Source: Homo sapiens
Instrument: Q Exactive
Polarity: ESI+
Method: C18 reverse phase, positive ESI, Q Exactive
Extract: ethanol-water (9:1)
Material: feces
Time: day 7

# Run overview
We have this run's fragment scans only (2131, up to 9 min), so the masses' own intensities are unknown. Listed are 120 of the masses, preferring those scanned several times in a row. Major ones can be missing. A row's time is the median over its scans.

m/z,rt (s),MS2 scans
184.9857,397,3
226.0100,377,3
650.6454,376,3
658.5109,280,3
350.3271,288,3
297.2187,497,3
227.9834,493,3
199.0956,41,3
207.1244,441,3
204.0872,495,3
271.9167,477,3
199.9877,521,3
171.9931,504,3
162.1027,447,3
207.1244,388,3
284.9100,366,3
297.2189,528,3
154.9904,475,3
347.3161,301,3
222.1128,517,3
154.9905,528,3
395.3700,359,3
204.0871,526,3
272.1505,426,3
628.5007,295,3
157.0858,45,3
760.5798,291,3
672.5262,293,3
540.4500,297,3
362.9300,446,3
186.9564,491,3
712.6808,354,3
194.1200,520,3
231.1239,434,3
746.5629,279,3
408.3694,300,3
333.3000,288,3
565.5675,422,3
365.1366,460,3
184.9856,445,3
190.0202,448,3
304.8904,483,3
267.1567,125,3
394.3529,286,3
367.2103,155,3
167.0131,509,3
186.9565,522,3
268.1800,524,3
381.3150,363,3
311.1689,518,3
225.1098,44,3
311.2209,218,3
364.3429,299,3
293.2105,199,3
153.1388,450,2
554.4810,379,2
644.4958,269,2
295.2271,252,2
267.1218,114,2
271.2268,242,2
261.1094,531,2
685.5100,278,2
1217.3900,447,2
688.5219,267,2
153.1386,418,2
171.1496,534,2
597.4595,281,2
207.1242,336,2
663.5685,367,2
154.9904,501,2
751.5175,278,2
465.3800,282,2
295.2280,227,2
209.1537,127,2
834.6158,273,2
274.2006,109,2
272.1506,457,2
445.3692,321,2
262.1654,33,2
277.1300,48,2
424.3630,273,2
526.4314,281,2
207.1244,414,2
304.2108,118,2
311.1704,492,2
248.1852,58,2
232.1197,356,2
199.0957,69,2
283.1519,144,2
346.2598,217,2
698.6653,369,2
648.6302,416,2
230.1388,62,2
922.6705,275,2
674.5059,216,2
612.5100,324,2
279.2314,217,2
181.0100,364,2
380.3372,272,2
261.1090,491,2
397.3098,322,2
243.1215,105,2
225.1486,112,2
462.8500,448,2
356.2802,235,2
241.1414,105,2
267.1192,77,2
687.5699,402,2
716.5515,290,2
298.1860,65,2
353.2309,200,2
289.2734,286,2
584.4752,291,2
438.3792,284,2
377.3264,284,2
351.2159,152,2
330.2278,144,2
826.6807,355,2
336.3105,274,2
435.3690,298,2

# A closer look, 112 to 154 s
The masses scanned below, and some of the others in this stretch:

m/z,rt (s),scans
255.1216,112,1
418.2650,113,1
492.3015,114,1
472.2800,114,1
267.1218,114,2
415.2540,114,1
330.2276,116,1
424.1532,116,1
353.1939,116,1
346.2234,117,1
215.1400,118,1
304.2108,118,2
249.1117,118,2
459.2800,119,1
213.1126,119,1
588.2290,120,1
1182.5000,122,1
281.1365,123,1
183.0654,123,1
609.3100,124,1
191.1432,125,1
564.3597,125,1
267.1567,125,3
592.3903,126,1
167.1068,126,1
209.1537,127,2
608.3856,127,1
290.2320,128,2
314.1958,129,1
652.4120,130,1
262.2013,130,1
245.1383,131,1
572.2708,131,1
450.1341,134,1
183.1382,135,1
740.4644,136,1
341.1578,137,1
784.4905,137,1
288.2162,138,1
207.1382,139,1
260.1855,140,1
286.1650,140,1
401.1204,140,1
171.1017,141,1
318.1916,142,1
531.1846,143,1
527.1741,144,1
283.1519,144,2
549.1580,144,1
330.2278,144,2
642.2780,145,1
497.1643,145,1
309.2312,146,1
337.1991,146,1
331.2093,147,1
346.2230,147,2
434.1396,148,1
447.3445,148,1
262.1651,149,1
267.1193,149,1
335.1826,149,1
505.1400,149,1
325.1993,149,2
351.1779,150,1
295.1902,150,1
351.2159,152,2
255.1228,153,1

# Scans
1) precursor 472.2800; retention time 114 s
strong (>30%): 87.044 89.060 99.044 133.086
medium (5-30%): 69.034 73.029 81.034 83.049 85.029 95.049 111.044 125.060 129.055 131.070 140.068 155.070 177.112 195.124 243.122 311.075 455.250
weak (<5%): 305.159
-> Fragments with one fitting formula: 133.086 C6H13O3+, 129.055 C6H9O3+, 125.060 C7H9O2+, 111.044 C6H7O2+, 99.044 C5H7O2+, 89.060 C4H9O2+, 87.044 C4H7O2+, 85.029 C4H5O2+, 83.049 C5H7O+, 81.034 C5H5O+, 73.029 C3H5O2+, 69.034 C4H5O+. Ranked ion formulas (unconfirmed): C24H39N3NaO5+, score 0.10.

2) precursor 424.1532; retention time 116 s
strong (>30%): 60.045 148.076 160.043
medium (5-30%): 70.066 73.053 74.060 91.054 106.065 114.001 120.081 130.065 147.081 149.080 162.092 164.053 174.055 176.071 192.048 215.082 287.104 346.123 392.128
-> Tentative composition C19H26N3O6S+. This scan alone may not settle the call. Confidence 0.68.
Assigned peaks: 392.128 = C18H22N3O5S+ (CH4O lost); 346.123 = C17H20N3O3S+ (C2H6O3 lost); 287.104 = C15H15N2O4+; 215.082 = C12H11N2O2+; 192.048 = C10H10NOS+; 176.071 = C10H10NO2+; 174.055 = C10H8NO2+; 164.053 = C9H10NS+; 162.092 = C10H12NO+; 160.043 = C6H10NO2S+; 148.076 = C9H10NO+; 147.081 = C10H11O+; 130.065 = C9H8N+; 120.081 = C8H10N+; 114.001 = C4H4NOS+; 106.065 = C7H8N+; 91.054 = C7H7+; 74.060 = C3H8NO+; 70.066 = C4H8N+; 60.045 = C2H6NO+

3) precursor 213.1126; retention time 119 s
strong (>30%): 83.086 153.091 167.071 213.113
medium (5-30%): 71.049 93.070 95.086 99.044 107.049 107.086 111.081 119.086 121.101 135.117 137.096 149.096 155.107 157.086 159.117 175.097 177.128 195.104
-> Ion formula C11H17O4+; adduct and structure open. Confidence 1.00.
Assigned peaks: 213.113 = C11H17O4+ (precursor); 175.097 = C8H15O4+ (C3H2 lost); 167.071 = C9H11O3+ (C2H6O lost); 157.086 = C8H13O3+ (C3H4O lost); 155.107 = C9H15O2+ (C2H2O2 lost); 153.091 = C9H13O2+ (C2H4O2 lost); 149.096 = C10H13O+ (CH2O2 + H2O lost); 137.096 = C9H13O+ (C2H4O3 lost); 135.117 = C10H15+ (CH2O4 lost); 121.101 = C9H13+ (C2H4O4 lost); 119.086 = C9H11+ (C2H6O4 lost); 111.081 = C7H11O+; 107.086 = C8H11+; 107.049 = C7H7O+; 99.044 = C5H7O2+; 95.086 = C7H11+; 93.070 = C7H9+; 83.086 = C6H11+; 71.049 = C4H7O+

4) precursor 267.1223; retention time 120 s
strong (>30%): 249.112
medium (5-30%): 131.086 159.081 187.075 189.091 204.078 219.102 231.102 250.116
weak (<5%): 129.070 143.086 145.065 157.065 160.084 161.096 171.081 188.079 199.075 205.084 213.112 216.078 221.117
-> Ion C14H19O5+, likely [M+H]+ of C14H18O5; structure open. Confidence 0.94.
Assigned peaks: 249.112 = C14H17O4+ (H2O lost); 231.102 = C14H15O3+ (2 H2O lost); 219.102 = C13H15O3+ (CH4O2 lost); 189.091 = C12H13O2+ (C2H6O3 lost); 187.075 = C12H11O2+; 161.096 = C11H13O+; 159.081 = C11H11O+; 131.086 = C10H11+; 129.070 = C10H9+

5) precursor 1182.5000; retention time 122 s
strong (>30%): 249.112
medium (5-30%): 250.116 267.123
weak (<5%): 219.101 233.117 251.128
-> [2M+NH4]+ of C28H38O13; a weak lead is Lyoniresinol 9'-glucoside, COc1cc(C2c3c(cc(OC)c(O)c3OC)CC(CO)C2COC2OC(CO)C(O)C(O)C2O)cc(OC)c1O or something close to it. This ion alone may not settle the call. Confidence 0.70.
Assigned peaks: 267.123 = C14H19O5+; 249.112 = C14H17O4+

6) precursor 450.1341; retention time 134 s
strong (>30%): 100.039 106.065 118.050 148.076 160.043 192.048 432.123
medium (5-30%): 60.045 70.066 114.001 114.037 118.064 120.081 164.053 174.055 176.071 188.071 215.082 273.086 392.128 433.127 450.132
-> Ion C20H24N3O7S+, likely [M+H]+ of C20H23N3O7S; structure open. Confidence 0.98. Class: Peptidomimetics.
Assigned peaks: 450.132 = C20H24N3O7S+ (precursor); 432.123 = C20H22N3O6S+ (H2O lost); 392.128 = C18H22N3O5S+ (C2H2O2 lost); 273.086 = C14H13N2O4+; 215.082 = C12H11N2O2+; 192.048 = C10H10NOS+; 188.071 = C11H10NO2+; 176.071 = C10H10NO2+; 174.055 = C10H8NO2+; 164.053 = C9H10NS+; 160.043 = C6H10NO2S+; 148.076 = C9H10NO+; 120.081 = C8H10N+; 118.064 = C8H8N+; 118.050 = C4H8NO3+; 114.037 = C5H8NS+; 114.001 = C4H4NOS+; 106.065 = C7H8N+; 100.039 = C4H6NO2+; 70.066 = C4H8N+; 60.045 = C2H6NO+

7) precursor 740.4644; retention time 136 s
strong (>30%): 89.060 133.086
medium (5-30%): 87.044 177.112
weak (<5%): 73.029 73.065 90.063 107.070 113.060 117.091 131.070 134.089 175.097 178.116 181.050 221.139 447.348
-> Likely HO-PEG16-OH, OCCOCCOCCOCCOCCOCCOCCOCCOCCOCCOCCOCCOCCOCCOCCOCCO (C32H66O17, [M+NH4]+). Confidence 0.84. Class: Organooxygen compounds.
Ranked candidates for C32H66O17 [M+NH4]+: HO-PEG16-OH, OCCOCCOCCOCCOCCOCCOCCOCCOCCOCCOCCOCCOCCOCCOCCOCCO: 84%; not listed: 16%
Assigned peaks: 177.112 = C8H17O4+ from *CCOCCOCCOCCO; 133.086 = C6H13O3+ from *CCOCCOCCO; 131.070 = C6H11O3+; 89.060 = C4H9O2+ from *CCOCCO; 87.044 = C4H7O2+

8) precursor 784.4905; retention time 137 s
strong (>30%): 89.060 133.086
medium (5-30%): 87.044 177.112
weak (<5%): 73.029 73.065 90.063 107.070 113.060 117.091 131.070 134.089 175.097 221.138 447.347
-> Likely HO-PEG17-OH, OCCOCCOCCOCCOCCOCCOCCOCCOCCOCCOCCOCCOCCOCCOCCOCCOCCO (C34H70O18, [M+NH4]+). Confidence 0.87.
Ranked candidates for C34H70O18 [M+NH4]+: HO-PEG17-OH, OCCOCCOCCOCCOCCOCCOCCOCCOCCOCCOCCOCCOCCOCCOCCOCCOCCO: 87%; not listed: 13%
Assigned peaks: 177.112 = C8H17O4+ from *CCOCCOCCOCCO; 133.086 = C6H13O3+ from *CCOCCOCCO; 131.070 = C6H11O3+; 89.060 = C4H9O2+ from *CCOCCO; 87.044 = C4H7O2+

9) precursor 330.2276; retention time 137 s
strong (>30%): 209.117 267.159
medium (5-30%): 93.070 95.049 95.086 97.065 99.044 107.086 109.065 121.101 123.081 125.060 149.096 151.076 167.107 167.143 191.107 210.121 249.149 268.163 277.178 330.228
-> Ion C17H32NO5+, likely [M+NH4]+ of C17H28O5; structure open. Confidence 0.84.
Ranked candidates for C17H28O5 [M+NH4]+: Arteether, CCOC1OC2OC3(C)CCC4C(C)CCC(C1C)C24OO3: 22%; not listed: 78%
Assigned peaks: 330.228 = C17H32NO5+ (precursor); 267.159 = C15H23O4+; 249.149 = C15H21O3+; 167.143 = C11H19O+; 167.107 = C10H15O2+; 151.076 = C9H11O2+; 149.096 = C10H13O+; 125.060 = C7H9O2+; 123.081 = C8H11O+; 121.101 = C9H13+; 109.065 = C7H9O+; 107.086 = C8H11+; 99.044 = C5H7O2+; 97.065 = C6H9O+; 95.086 = C7H11+; 95.049 = C6H7O+; 93.070 = C7H9+

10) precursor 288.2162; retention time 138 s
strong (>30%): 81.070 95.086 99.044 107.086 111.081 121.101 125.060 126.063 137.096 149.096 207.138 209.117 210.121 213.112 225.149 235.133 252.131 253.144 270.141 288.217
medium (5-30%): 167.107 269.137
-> Tentative composition C15H30NO4+. This scan alone may not settle the call. Confidence 0.87.
Assigned peaks: 288.217 = C15H30NO4+ (precursor); 225.149 = C13H21O3+; 207.138 = C13H19O2+; 149.096 = C10H13O+; 137.096 = C9H13O+; 125.060 = C7H9O2+; 121.101 = C9H13+; 111.081 = C7H11O+; 107.086 = C8H11+; 99.044 = C5H7O2+; 95.086 = C7H11+; 81.070 = C6H9+

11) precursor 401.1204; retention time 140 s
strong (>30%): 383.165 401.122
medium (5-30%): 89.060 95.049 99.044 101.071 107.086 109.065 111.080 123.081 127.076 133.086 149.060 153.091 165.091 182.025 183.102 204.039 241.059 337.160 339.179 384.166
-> Ion C19H22NaO8+, likely [M+Na]+ of C19H22O8; structure open. This scan alone may not settle the call. Confidence 0.82.
Assigned peaks: 401.122 = C19H22NaO8+ (precursor); 204.039 = C9H9NaO4+•; 183.102 = C10H15O3+; 165.091 = C10H13O2+; 153.091 = C9H13O2+; 149.060 = C9H9O2+; 133.086 = C6H13O3+; 127.076 = C7H11O2+; 123.081 = C8H11O+; 111.080 = C7H11O+; 109.065 = C7H9O+; 107.086 = C8H11+; 99.044 = C5H7O2+; 95.049 = C6H7O+; 89.060 = C4H9O2+

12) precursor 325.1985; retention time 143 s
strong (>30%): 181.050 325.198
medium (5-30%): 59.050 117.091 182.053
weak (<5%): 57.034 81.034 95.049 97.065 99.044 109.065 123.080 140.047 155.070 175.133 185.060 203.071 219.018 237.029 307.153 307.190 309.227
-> Tentative composition C16H30NaO5+. This ion alone may not settle the call.

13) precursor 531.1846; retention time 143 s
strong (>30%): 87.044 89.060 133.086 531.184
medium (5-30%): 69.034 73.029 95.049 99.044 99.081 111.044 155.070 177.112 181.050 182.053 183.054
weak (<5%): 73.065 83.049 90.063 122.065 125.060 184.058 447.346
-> Tentative composition C25H32NaO11+. Confidence 0.63.
Assigned peaks: 531.184 = C25H32NaO11+ (precursor); 181.050 = C9H9O4+; 177.112 = C8H17O4+; 155.070 = C8H11O3+; 133.086 = C6H13O3+; 125.060 = C7H9O2+; 111.044 = C6H7O2+; 99.081 = C6H11O+; 99.044 = C5H7O2+; 95.049 = C6H7O+; 89.060 = C4H9O2+; 87.044 = C4H7O2+; 83.049 = C5H7O+; 73.065 = C4H9O+; 73.029 = C3H5O2+; 69.034 = C4H5O+

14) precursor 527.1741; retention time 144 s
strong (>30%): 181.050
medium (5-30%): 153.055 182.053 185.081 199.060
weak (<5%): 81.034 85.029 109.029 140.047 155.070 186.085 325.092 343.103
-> [M+H]+ of C24H30O13; a weak lead is COc1cc(C(=O)OCC2OC(Oc3cc(OC)c(OC)c(OC)c3)C(O)C(O)C2O)cc(OC)c1O or something close to it. Confidence 0.53. Class: Tannins.
Ranked candidates for C24H30O13 [M+H]+: COc1cc(C(=O)OCC2OC(Oc3cc(OC)c(OC)c(OC)c3)C(O)C(O)C2O)cc(OC)c1O: 12%; COc1cc(OC)c(OC2OC(COC(=O)c3cc(OC)c(O)c(OC)c3)C(O)C(O)C2O)c(OC)c1 (in silico): 4%; not listed: 84%
Assigned peaks: 325.092 = C15H17O8+; 199.060 = C9H11O5+; 185.081 = C9H13O4+; 181.050 = C9H9O4+; 153.055 = C8H9O3+

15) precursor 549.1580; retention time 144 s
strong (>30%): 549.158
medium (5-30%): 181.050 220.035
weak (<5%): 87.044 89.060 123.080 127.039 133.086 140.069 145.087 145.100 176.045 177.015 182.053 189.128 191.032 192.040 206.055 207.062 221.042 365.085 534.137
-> Comes out with scan 14, and the two masses fit one molecule, C24H30O13, as [M+H]+ there and [M+Na]+ here. The ion is then C24H30NaO13+.
Ranked candidates for C24H30O13 [M+Na]+: COc1cc(OC)c(OC2OC(COC(=O)c3cc(OC)c(O)c(OC)c3)C(O)C(O)C2O)c(OC)c1 (in silico): 4%; COc1cc(C(=O)OCC2OC(Oc3c(OC)cc(CO)cc3OC)C(O)C(O)C2O)cc(OC)c1O (in silico): 4%; COc1cc(C(=O)OCC2OC(Oc3cc(OC)c(OC)c(OC)c3)C(O)C(O)C2O)cc(OC)c1O: 3%; not listed: 89%
Assigned peaks: 549.158 = C24H30NaO13+ (precursor); 365.085 = C15H18NaO9+; 221.042 = C9H10NaO5+; 220.035 = C9H9NaO5+•; 207.062 = C9H12NaO4+; 206.055 = C9H11NaO4+•; 191.032 = C8H8NaO4+; 189.128 = C13H17O+; 181.050 = C9H9O4+; 145.100 = C11H13+; 145.087 = C7H13O3+; 133.086 = C6H13O3+; 127.039 = C6H7O3+; 123.080 = C8H11O+; 89.060 = C4H9O2+; 87.044 = C4H7O2+

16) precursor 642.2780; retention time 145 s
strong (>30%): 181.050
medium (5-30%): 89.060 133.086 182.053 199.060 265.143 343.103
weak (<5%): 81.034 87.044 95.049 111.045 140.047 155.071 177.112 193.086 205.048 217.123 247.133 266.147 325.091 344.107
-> [M+NH4]+ of C30H40O14; a weak lead is COc1cc(C(=O)OCC2OC(OC3CC4(C)COC(C)(C3)C4(O)C=CC(C)=CC(=O)O)C(O)C(O)C2O)cc(OC)c1O or something close to it. Confidence 0.56.
Assigned peaks: 343.103 = C15H19O9+; 265.143 = C15H21O4+; 199.060 = C9H11O5+; 181.050 = C9H9O4+; 133.086 = C6H13O3+; 89.060 = C4H9O2+

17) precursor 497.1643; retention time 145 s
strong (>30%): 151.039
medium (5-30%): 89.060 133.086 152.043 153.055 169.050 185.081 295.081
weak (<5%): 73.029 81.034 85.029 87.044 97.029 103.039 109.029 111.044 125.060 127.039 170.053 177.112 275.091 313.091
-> [M+H]+ of C23H28O12; a weak lead is COc1cc(C(=O)OCC2OC(Oc3cc(OC)c(OC)c(OC)c3)C(O)C(O)C2O)ccc1O or something close to it. Confidence 0.52.
Assigned peaks: 295.081 = C14H15O7+; 185.081 = C9H13O4+; 169.050 = C8H9O4+; 153.055 = C8H9O3+; 151.039 = C8H7O3+; 133.086 = C6H13O3+; 125.060 = C7H9O2+; 89.060 = C4H9O2+; 87.044 = C4H7O2+

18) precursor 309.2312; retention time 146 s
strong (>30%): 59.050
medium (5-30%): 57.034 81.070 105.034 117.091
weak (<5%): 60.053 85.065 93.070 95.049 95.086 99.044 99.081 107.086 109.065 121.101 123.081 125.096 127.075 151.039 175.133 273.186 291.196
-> Fragments with one fitting formula: 117.091 C6H13O2+, 81.070 C6H9+, 59.050 C3H7O+, 57.034 C3H5O+.

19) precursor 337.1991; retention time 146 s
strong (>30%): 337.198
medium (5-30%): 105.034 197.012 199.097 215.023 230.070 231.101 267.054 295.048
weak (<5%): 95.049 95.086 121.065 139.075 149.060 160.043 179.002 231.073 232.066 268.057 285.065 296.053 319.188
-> Neutral losses: H2O to 319.188. Fragments with one fitting formula: 121.065 C8H9O+, 95.086 C7H11+.

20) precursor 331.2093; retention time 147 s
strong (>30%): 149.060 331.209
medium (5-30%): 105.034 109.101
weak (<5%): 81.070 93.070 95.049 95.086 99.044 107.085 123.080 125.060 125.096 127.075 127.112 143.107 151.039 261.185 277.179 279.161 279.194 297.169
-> Ion formula C15H32NaO6+; adduct and structure open. This ion alone may not settle the call.

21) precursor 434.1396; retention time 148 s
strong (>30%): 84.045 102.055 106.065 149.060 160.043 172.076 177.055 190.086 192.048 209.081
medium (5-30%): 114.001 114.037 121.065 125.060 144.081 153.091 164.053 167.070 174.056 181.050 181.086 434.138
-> Fragments with one fitting formula: 144.081 C10H10N+, 125.060 C7H9O2+, 106.065 C7H8N+, 102.055 C4H8NO2+, 84.045 C4H6NO+. Ranked ion formulas (unconfirmed): C20H24N3O6S+, score 0.08.

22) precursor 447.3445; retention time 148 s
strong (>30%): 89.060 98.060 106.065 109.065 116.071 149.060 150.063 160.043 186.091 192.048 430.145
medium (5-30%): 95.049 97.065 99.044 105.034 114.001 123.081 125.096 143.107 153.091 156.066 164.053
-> Fragments with one fitting formula: 143.107 C8H15O2+, 123.081 C8H11O+, 116.071 C5H10NO2+, 109.065 C7H9O+, 106.065 C7H8N+, 99.044 C5H7O2+, 98.060 C5H8NO+, 97.065 C6H9O+, 95.049 C6H7O+, 89.060 C4H9O2+.

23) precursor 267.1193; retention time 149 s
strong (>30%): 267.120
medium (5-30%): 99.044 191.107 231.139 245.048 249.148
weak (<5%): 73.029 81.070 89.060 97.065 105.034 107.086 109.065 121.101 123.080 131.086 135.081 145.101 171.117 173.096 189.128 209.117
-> Ion C12H20NaO5+, likely [M+Na]+ of C12H20O5; structure open. Confidence 0.83.
Assigned peaks: 267.120 = C12H20NaO5+ (precursor); 209.117 = C12H17O3+; 191.107 = C12H15O2+; 173.096 = C12H13O+; 145.101 = C11H13+; 135.081 = C9H11O+; 131.086 = C10H11+; 123.080 = C8H11O+; 121.101 = C9H13+; 109.065 = C7H9O+; 107.086 = C8H11+; 105.034 = C7H5O+; 99.044 = C5H7O2+; 97.065 = C6H9O+; 89.060 = C4H9O2+; 81.070 = C6H9+; 73.029 = C3H5O2+

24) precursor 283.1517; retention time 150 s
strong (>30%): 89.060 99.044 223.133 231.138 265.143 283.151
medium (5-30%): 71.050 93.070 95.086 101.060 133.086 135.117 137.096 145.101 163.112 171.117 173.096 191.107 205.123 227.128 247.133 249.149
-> Tentative composition C13H24NaO5+. The call may need more than this one scan. Confidence 0.55.
Assigned peaks: 283.151 = C13H24NaO5+ (precursor); 227.128 = C12H19O4+; 223.133 = C13H19O3+; 205.123 = C13H17O2+; 191.107 = C12H15O2+; 173.096 = C12H13O+; 163.112 = C11H15O+; 145.101 = C11H13+; 137.096 = C9H13O+; 135.117 = C10H15+; 133.086 = C6H13O3+; 101.060 = C5H9O2+; 99.044 = C5H7O2+; 95.086 = C7H11+; 93.070 = C7H9+; 89.060 = C4H9O2+; 71.050 = C4H7O+

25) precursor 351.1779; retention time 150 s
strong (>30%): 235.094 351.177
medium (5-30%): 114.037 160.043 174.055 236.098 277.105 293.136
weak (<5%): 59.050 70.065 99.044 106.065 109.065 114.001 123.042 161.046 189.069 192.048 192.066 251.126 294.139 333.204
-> Ion C17H28NaO6+, likely [M+Na]+ of C17H28O6; structure open. Confidence 0.85.
Assigned peaks: 351.177 = C17H28NaO6+ (precursor); 293.136 = C14H22NaO5+ (C3H6O lost); 277.105 = C13H18NaO5+ (C4H10O lost); 235.094 = C11H16NaO4+

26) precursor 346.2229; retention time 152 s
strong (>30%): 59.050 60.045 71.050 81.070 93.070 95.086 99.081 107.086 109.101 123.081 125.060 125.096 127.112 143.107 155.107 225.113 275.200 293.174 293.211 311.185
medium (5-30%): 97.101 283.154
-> Appears at about the same time as scan 25, and together they fit one molecule, C17H28O6, as [M+Na]+ there and [M+NH4]+ here. That would make the ion C17H32NO6+.
Assigned peaks: 311.185 = C17H27O5+ (H2O + NH3 lost); 293.174 = C17H25O4+ (2 H2O + NH3 lost); 283.154 = C15H23O5+; 155.107 = C9H15O2+; 143.107 = C8H15O2+; 127.112 = C8H15O+; 125.096 = C8H13O+; 125.060 = C7H9O2+; 123.081 = C8H11O+; 109.101 = C8H13+; 107.086 = C8H11+; 99.081 = C6H11O+; 97.101 = C7H13+; 95.086 = C7H11+; 93.070 = C7H9+; 81.070 = C6H9+; 71.050 = C4H7O+; 59.050 = C3H7O+

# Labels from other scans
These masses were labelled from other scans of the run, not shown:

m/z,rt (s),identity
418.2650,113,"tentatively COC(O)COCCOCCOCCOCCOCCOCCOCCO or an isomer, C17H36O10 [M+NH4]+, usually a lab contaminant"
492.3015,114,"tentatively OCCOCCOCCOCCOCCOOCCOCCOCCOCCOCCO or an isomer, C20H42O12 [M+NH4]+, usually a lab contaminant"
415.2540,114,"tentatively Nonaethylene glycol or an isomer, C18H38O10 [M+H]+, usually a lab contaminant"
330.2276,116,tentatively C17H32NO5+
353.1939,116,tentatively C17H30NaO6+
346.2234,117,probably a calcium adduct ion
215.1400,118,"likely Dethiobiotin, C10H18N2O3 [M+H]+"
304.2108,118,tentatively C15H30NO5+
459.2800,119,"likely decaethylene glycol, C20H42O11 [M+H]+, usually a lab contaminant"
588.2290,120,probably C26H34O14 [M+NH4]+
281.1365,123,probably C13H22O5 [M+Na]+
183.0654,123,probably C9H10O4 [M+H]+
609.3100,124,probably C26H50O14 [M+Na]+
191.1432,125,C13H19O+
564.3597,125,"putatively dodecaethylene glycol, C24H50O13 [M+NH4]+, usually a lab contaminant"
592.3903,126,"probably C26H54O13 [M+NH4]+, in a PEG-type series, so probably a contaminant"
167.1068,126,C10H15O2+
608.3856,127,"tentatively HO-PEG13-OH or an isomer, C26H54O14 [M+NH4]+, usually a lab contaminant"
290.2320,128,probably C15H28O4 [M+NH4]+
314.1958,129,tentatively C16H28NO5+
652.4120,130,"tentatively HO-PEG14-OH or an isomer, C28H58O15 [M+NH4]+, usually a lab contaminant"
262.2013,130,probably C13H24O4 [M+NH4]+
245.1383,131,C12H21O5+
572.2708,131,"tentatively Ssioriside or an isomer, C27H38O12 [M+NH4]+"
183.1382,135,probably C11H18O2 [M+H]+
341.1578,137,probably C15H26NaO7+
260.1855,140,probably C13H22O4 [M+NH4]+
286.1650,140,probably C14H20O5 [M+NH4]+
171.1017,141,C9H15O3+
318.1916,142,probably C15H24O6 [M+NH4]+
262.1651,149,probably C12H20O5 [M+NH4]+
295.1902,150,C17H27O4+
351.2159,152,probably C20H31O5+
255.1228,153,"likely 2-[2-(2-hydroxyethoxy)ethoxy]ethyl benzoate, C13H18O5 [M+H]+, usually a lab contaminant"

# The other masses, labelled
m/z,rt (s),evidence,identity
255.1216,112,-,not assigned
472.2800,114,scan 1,not assigned
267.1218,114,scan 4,probably C14H18O5 [M+H]+
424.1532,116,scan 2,tentatively C19H26N3O6S+
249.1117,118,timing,probably [M+H-H2O]+ of the molecule that gives 267.1218 (C14H18O5)
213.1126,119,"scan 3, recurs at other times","C11H17O4+ (perhaps background, or a peak's tail)"
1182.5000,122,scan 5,"tentatively Lyoniresinol 9'-glucoside or an isomer, C28H38O13 [2M+NH4]+"
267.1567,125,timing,probably [M+Na]+ of the molecule that gives 262.2013 (C13H24O4)
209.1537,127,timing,probably [M+H-2H2O]+ of the molecule that gives 262.2013 (C13H24O4)
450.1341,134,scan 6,probably C20H23N3O7S [M+H]+
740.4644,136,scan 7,"likely HO-PEG16-OH, C32H66O17 [M+NH4]+, usually a lab contaminant"
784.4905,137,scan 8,"likely HO-PEG17-OH, C34H70O18 [M+NH4]+, usually a lab contaminant"
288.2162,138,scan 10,tentatively C15H30NO4+
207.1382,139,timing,probably [M+H-2H2O]+ of the molecule that gives 260.1855 (C13H22O4)
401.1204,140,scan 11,probably C19H22O8 [M+Na]+
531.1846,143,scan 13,tentatively C25H32NaO11+
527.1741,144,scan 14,"tentatively COc1cc(C(=O)OCC2OC(Oc3cc(OC)c(OC)c(OC)c3)C(O)C(O)C2O)cc(OC)c1O or an isomer, C24H30O13 [M+H]+"
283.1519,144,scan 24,tentatively C13H24NaO5+
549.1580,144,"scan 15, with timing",probably [M+Na]+ of the molecule that gives 527.1741 (C24H30O13)
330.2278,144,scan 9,probably C17H28O5 [M+NH4]+
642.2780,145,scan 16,"tentatively COc1cc(C(=O)OCC2OC(OC3CC4(C)COC(C)(C3)C4(O)C=CC(C)=CC(=O)O)C(O)C(O)C2O)cc(OC)c1O or an isomer, C30H40O14 [M+NH4]+"
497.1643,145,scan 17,"tentatively COc1cc(C(=O)OCC2OC(Oc3cc(OC)c(OC)c(OC)c3)C(O)C(O)C2O)ccc1O or an isomer, C23H28O12 [M+H]+"
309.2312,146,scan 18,not assigned
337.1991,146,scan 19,not assigned
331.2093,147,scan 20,probably C15H32NaO6+
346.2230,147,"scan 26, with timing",probably [M+NH4]+ of the molecule that gives 351.1779 (C17H28O6)
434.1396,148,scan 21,not assigned
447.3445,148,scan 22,not assigned
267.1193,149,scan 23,probably C12H20O5 [M+Na]+
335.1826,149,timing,probably [M+Na]+ of the molecule that gives 330.2278 (C17H28O5)
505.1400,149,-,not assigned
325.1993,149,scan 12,tentatively C16H30NaO5+
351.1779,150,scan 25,probably C17H28O6 [M+Na]+

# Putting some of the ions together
- At 114 s, 2 masses probably come from one molecule, C14H18O5: 267.1218 [M+H]+ and 249.1117 [M+H-H2O]+.
- At 130 s, 3 masses probably come from one molecule, C13H24O4: 262.2013 [M+NH4]+, 267.1567 [M+Na]+ and 209.1537 [M+H-2H2O]+.
- At 140 s, 2 masses probably come from one molecule, C13H22O4: 260.1855 [M+NH4]+ and 207.1382 [M+H-2H2O]+.
- At 144 s, 2 masses probably come from one molecule, tentatively COc1cc(C(=O)OCC2OC(Oc3cc(OC)c(OC)c(OC)c3)C(O)C(O)C2O)cc(OC)c1O or an isomer (C24H30O13): 527.1741 [M+H]+ and 549.1580 [M+Na]+.
- At 144 s, 2 masses probably come from one molecule, C17H28O5: 330.2278 [M+NH4]+ and 335.1826 [M+Na]+.
- At 150 s, 2 masses probably come from one molecule, C17H28O6: 351.1779 [M+Na]+ and 346.2230 [M+NH4]+.